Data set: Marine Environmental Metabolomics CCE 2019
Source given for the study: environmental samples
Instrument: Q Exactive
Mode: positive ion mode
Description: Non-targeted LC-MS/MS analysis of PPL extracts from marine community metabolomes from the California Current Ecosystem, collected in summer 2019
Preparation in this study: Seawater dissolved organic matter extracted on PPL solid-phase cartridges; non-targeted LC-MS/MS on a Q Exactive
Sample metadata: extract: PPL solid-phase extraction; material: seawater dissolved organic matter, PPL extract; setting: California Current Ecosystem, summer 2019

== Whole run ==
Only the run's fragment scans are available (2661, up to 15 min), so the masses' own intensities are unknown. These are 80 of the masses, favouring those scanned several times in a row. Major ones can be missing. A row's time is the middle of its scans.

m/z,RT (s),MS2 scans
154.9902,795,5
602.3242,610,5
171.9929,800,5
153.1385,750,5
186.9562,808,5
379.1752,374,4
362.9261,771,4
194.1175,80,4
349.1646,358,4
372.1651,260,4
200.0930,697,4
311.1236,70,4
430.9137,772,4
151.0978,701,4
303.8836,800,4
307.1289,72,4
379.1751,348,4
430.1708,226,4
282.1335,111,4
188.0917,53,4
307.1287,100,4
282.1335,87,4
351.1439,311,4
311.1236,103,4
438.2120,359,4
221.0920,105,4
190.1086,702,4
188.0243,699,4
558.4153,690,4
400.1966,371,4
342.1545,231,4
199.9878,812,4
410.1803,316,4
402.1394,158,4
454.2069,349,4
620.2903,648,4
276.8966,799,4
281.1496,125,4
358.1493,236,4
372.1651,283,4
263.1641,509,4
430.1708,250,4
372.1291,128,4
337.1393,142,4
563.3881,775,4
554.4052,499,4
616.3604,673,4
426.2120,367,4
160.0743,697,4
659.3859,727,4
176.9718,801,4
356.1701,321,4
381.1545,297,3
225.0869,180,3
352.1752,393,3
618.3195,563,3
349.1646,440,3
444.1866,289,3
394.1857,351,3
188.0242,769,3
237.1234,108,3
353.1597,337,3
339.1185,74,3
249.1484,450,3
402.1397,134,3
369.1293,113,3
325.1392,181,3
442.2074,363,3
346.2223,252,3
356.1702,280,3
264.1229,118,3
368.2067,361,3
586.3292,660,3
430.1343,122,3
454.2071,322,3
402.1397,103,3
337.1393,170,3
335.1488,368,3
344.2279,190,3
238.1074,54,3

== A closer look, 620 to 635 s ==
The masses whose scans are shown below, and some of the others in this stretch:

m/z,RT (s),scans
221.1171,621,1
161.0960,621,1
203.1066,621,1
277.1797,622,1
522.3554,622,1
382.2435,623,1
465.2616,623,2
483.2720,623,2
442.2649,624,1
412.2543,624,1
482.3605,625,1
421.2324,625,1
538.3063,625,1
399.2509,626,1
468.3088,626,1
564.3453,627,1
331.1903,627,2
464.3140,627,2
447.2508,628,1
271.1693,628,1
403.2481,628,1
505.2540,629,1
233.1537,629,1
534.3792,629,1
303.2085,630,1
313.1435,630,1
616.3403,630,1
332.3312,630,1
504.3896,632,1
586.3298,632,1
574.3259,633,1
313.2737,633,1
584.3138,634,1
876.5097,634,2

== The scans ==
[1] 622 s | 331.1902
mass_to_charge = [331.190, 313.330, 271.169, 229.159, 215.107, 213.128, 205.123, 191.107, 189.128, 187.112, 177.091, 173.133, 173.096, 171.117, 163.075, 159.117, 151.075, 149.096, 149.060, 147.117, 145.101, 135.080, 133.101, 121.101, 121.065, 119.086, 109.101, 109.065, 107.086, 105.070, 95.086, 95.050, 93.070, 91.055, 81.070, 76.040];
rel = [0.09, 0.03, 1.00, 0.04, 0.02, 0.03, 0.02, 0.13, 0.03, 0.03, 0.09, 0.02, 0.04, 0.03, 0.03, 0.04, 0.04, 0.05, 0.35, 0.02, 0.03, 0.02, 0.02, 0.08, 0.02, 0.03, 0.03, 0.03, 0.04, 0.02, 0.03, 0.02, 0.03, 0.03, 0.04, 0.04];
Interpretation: Likely formula C20H26O4 ([M+H]+, ion C20H27O4+). Confidence 0.82.

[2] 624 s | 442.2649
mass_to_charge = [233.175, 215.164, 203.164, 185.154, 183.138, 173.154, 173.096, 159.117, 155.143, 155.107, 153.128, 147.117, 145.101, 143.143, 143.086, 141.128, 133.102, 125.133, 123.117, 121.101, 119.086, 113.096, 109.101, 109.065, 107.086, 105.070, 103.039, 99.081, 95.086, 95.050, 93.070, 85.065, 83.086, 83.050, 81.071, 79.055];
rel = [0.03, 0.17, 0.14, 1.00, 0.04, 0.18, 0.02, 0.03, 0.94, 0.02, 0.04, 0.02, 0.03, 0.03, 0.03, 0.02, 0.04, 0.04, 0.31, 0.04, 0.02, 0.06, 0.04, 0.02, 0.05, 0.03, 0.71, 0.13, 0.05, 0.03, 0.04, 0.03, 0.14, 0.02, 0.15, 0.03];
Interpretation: Likely formula C19H36O10 ([M+NH4]+, ion C19H40NO10+). Confidence 0.85.

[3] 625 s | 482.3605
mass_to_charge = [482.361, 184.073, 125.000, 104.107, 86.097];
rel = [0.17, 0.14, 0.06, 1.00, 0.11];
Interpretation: Likely the lipid LPC O-16:0 (C24H52NO6P, [M+H]+). Confidence 0.84.

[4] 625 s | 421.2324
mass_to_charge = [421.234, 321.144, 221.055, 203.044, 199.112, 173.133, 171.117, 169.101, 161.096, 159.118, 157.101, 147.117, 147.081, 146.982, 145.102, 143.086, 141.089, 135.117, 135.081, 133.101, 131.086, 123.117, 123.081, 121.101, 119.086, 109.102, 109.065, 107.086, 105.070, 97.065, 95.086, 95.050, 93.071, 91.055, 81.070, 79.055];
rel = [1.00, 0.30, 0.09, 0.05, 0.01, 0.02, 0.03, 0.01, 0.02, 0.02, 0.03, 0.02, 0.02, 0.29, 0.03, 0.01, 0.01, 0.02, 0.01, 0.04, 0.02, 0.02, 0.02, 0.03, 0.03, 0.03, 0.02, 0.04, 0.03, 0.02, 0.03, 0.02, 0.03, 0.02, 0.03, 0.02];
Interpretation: Likely Tri(butoxyethyl)phosphate, CCCCOCCOP(=O)(OCCOCCCC)OCCOCCCC (C18H39O7P, [M+Na]+). Confidence 0.73. Likely class: Organic phosphoric acids and derivatives. A better scan would help confirm this.
Structure candidates for C18H39O7P [M+Na]+, most likely first:
Tri(butoxyethyl)phosphate, CCCCOCCOP(=O)(OCCOCCCC)OCCOCCCC: 0.77
tris[2-(2-methylpropoxy)ethyl] phosphate, CC(C)COCCOP(=O)(OCCOCC(C)C)OCCOCC(C)C: 0.04
not listed: 0.19

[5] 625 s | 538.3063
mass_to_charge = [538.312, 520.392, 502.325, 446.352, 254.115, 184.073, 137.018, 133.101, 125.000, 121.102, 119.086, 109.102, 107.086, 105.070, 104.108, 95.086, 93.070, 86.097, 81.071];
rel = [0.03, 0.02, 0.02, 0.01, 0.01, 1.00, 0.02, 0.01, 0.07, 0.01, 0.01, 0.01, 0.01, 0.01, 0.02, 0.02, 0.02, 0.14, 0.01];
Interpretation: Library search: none. Ranked ion formulas (unconfirmed): C25H50NO7P2+, score 0.51. If right, neutral C25H49NO7P2, [M+H]+. Small ions: 86.097 C5H12N+.

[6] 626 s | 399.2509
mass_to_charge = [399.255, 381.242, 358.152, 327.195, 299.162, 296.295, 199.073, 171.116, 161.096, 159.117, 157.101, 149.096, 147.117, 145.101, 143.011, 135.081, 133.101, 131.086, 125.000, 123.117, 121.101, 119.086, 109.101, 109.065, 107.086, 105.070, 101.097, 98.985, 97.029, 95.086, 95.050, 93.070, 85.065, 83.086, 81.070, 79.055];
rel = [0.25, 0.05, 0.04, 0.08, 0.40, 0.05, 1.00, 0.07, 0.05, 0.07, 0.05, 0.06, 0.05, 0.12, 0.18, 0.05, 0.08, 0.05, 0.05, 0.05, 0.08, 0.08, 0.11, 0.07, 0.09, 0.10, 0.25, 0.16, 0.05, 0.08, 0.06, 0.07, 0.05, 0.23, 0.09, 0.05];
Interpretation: Elutes with scan 4, and together they fit one molecule, C18H39O7P, as [M+Na]+ there and [M+H]+ here. Likely Tri(butoxyethyl)phosphate, CCCCOCCOP(=O)(OCCOCCCC)OCCOCCCC (C18H39O7P, [M+H]+). Confidence 0.86. Likely class: Organic phosphoric acids and derivatives.
Structure candidates for C18H39O7P [M+H]+, most likely first:
Tri(butoxyethyl)phosphate, CCCCOCCOP(=O)(OCCOCCCC)OCCOCCCC: 0.86
not listed: 0.14

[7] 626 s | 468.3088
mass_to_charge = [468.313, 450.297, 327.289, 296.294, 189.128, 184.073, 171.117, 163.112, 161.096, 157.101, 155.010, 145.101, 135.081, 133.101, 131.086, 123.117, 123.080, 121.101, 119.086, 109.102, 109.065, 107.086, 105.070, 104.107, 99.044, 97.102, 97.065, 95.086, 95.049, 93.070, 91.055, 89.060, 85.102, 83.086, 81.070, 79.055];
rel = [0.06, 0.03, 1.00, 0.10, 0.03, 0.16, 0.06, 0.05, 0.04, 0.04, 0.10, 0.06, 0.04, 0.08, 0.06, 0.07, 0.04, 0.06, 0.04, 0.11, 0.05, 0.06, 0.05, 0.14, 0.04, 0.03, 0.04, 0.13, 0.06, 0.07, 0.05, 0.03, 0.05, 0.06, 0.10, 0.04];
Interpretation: Ion formula C22H47NO7P+; adduct and structure open.

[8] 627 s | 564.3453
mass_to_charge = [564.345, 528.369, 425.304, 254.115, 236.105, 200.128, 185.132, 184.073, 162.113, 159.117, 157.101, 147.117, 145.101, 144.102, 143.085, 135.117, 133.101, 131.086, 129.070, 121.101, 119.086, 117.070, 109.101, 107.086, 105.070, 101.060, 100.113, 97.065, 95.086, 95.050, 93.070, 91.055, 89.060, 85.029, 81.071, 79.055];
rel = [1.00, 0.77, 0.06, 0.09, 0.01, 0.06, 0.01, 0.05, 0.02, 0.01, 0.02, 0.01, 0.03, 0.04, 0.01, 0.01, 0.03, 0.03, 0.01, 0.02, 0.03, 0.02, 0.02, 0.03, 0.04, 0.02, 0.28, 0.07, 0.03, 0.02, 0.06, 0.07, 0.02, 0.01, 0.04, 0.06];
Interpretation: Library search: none. No confident formula. Small ions: 100.113 C6H14N+, 97.065 C6H9O+, 93.070 C7H9+, 91.055 C7H7+, 79.055 C6H7+.

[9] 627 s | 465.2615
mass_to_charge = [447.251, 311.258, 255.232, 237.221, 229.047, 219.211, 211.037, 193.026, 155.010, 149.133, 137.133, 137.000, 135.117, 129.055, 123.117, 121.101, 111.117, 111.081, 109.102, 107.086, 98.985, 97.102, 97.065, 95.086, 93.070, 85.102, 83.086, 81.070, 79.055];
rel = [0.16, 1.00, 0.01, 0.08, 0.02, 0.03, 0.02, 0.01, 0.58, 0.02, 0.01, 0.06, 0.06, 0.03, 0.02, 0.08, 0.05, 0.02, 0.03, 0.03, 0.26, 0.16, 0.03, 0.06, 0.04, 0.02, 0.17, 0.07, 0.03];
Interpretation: Best ion formula, uncertain: C22H42O8P+. Confidence 0.81. Likely class: Glycerophospholipids.

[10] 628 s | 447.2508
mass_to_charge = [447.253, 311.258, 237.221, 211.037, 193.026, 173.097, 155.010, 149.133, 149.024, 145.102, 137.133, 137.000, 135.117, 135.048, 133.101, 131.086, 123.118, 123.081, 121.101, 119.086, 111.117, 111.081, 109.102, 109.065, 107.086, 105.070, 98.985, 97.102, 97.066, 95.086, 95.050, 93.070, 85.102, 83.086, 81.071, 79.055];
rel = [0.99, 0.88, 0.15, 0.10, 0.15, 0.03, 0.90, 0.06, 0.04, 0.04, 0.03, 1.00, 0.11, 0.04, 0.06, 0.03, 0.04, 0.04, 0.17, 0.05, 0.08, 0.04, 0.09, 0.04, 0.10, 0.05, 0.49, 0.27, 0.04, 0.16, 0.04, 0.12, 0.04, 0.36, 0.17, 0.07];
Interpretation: Best ion formula, uncertain: C22H40O7P+. Confidence 0.78. Likely class: Glycerophospholipids.

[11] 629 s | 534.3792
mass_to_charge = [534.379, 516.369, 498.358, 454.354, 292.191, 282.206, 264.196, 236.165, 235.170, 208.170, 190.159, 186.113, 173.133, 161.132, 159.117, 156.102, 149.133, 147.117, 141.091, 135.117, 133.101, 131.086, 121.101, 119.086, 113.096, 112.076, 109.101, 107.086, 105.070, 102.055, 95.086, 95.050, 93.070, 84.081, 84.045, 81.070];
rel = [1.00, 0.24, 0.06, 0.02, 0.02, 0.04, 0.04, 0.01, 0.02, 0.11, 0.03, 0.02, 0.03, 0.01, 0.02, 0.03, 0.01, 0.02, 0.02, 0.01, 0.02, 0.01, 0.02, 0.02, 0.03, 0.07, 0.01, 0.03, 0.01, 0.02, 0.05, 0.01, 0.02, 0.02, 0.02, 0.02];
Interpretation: Ion formula C31H52NO6+; adduct and structure open. Confidence 0.97.

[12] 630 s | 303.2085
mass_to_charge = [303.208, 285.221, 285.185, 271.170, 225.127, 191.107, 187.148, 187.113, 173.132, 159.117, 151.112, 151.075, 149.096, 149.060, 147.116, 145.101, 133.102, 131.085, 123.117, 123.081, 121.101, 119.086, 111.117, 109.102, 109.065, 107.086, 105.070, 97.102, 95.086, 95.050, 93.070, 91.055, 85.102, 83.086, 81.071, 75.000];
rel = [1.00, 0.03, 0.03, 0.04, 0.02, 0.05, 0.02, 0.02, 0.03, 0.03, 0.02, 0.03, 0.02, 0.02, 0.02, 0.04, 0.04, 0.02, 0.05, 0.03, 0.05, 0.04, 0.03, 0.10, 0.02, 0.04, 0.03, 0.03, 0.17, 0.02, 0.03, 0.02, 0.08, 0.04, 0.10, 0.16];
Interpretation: Best ion formula, uncertain: C18H32KO+. This ion alone may not settle the call. Confidence 0.80.

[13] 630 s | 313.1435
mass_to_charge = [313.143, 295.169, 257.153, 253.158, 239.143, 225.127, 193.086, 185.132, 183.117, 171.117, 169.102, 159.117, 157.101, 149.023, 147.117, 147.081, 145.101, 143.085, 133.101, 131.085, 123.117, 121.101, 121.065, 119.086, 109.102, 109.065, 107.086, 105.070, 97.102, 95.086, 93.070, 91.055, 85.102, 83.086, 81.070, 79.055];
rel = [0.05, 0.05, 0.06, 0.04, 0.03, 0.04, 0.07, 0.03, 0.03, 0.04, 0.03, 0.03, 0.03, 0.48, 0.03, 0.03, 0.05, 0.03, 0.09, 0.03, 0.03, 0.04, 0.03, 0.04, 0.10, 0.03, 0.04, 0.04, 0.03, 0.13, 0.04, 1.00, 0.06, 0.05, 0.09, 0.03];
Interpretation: Best ion formula, uncertain: C19H21O4+. Possibly formed in the source. Confidence 0.88.

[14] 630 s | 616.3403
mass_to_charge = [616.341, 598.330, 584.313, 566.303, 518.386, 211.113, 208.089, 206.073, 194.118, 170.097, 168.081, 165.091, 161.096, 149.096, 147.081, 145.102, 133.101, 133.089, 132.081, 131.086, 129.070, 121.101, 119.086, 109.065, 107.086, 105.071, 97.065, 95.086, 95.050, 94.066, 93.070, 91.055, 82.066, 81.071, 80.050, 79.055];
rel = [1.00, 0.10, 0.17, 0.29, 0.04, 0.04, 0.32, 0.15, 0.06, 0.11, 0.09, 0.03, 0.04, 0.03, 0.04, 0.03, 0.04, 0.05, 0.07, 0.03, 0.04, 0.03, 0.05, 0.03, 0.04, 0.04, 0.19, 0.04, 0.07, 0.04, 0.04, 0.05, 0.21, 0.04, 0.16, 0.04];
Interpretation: Best formula C39H44F3NO2 as [M+H]+; not identified further.

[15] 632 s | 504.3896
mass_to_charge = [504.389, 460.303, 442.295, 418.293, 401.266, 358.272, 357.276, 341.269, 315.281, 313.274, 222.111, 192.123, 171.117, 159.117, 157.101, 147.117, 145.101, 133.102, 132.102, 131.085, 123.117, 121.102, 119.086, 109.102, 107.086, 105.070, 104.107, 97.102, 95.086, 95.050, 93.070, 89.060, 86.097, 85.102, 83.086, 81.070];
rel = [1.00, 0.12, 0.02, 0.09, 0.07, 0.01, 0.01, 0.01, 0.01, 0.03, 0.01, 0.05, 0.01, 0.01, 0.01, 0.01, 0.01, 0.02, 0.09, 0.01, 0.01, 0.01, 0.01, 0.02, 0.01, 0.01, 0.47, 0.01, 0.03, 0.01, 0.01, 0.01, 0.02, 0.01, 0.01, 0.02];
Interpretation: Best ion formula, uncertain: C27H54NO7+. Confidence 0.60.

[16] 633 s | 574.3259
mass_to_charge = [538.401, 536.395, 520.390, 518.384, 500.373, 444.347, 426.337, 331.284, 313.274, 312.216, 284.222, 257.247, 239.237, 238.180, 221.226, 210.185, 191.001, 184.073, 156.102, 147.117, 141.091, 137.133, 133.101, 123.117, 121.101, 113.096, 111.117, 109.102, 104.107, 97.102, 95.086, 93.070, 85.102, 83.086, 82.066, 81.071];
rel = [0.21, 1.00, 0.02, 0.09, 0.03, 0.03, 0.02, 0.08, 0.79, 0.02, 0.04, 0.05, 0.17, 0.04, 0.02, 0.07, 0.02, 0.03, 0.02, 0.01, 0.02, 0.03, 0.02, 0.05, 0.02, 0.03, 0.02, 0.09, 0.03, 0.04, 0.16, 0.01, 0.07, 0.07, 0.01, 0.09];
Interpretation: Best ion formula, uncertain: C25H52NO11S+. Some main peaks are unassigned, so the spectrum may be mixed.

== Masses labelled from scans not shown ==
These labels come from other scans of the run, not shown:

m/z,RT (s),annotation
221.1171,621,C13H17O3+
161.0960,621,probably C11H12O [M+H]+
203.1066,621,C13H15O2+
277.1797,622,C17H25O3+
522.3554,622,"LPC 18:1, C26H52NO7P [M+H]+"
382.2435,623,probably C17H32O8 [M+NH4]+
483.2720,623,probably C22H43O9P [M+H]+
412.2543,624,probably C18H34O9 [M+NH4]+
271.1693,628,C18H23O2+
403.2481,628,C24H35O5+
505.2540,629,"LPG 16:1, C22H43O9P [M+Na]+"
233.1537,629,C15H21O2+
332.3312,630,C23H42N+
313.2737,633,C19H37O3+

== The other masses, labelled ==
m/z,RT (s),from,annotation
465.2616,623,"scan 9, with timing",probably [M+H-H2O]+ of the molecule that gives 483.2720 (C22H43O9P)
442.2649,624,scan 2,probably C19H36O10 [M+NH4]+
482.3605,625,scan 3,"likely LPC O-16:0, C24H52NO6P [M+H]+"
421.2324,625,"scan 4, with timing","probably [M+Na]+ of the molecule that gives 399.2509 (likely Tri(butoxyethyl)phosphate), usually a lab contaminant"
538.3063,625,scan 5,unassigned
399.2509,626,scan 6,"likely Tri(butoxyethyl)phosphate, C18H39O7P [M+H]+, usually a lab contaminant"
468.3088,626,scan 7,probably C22H47NO7P+
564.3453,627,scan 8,unassigned
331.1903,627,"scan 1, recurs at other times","probably C20H26O4 [M+H]+ (perhaps background, or a peak's tail)"
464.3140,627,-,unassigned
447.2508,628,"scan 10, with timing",probably [M+H-2H2O]+ of the molecule that gives 483.2720 (C22H43O9P)
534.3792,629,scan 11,C31H52NO6+
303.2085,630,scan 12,tentatively C18H32KO+
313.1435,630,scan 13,tentatively C19H21O4+
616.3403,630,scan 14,probably C39H44F3NO2 [M+H]+
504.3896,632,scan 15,tentatively C27H54NO7+
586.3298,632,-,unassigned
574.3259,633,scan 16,tentatively C25H52NO11S+ (the spectrum may be mixed)
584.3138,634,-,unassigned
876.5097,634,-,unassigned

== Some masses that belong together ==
- At 623 s, 3 masses probably come from one molecule, C22H43O9P: 483.2720 [M+H]+, 465.2616 [M+H-H2O]+ and 447.2508 [M+H-2H2O]+.
- At 626 s, 2 masses probably come from one molecule, likely Tri(butoxyethyl)phosphate (C18H39O7P), usually a lab contaminant: 399.2509 [M+H]+ and 421.2324 [M+Na]+.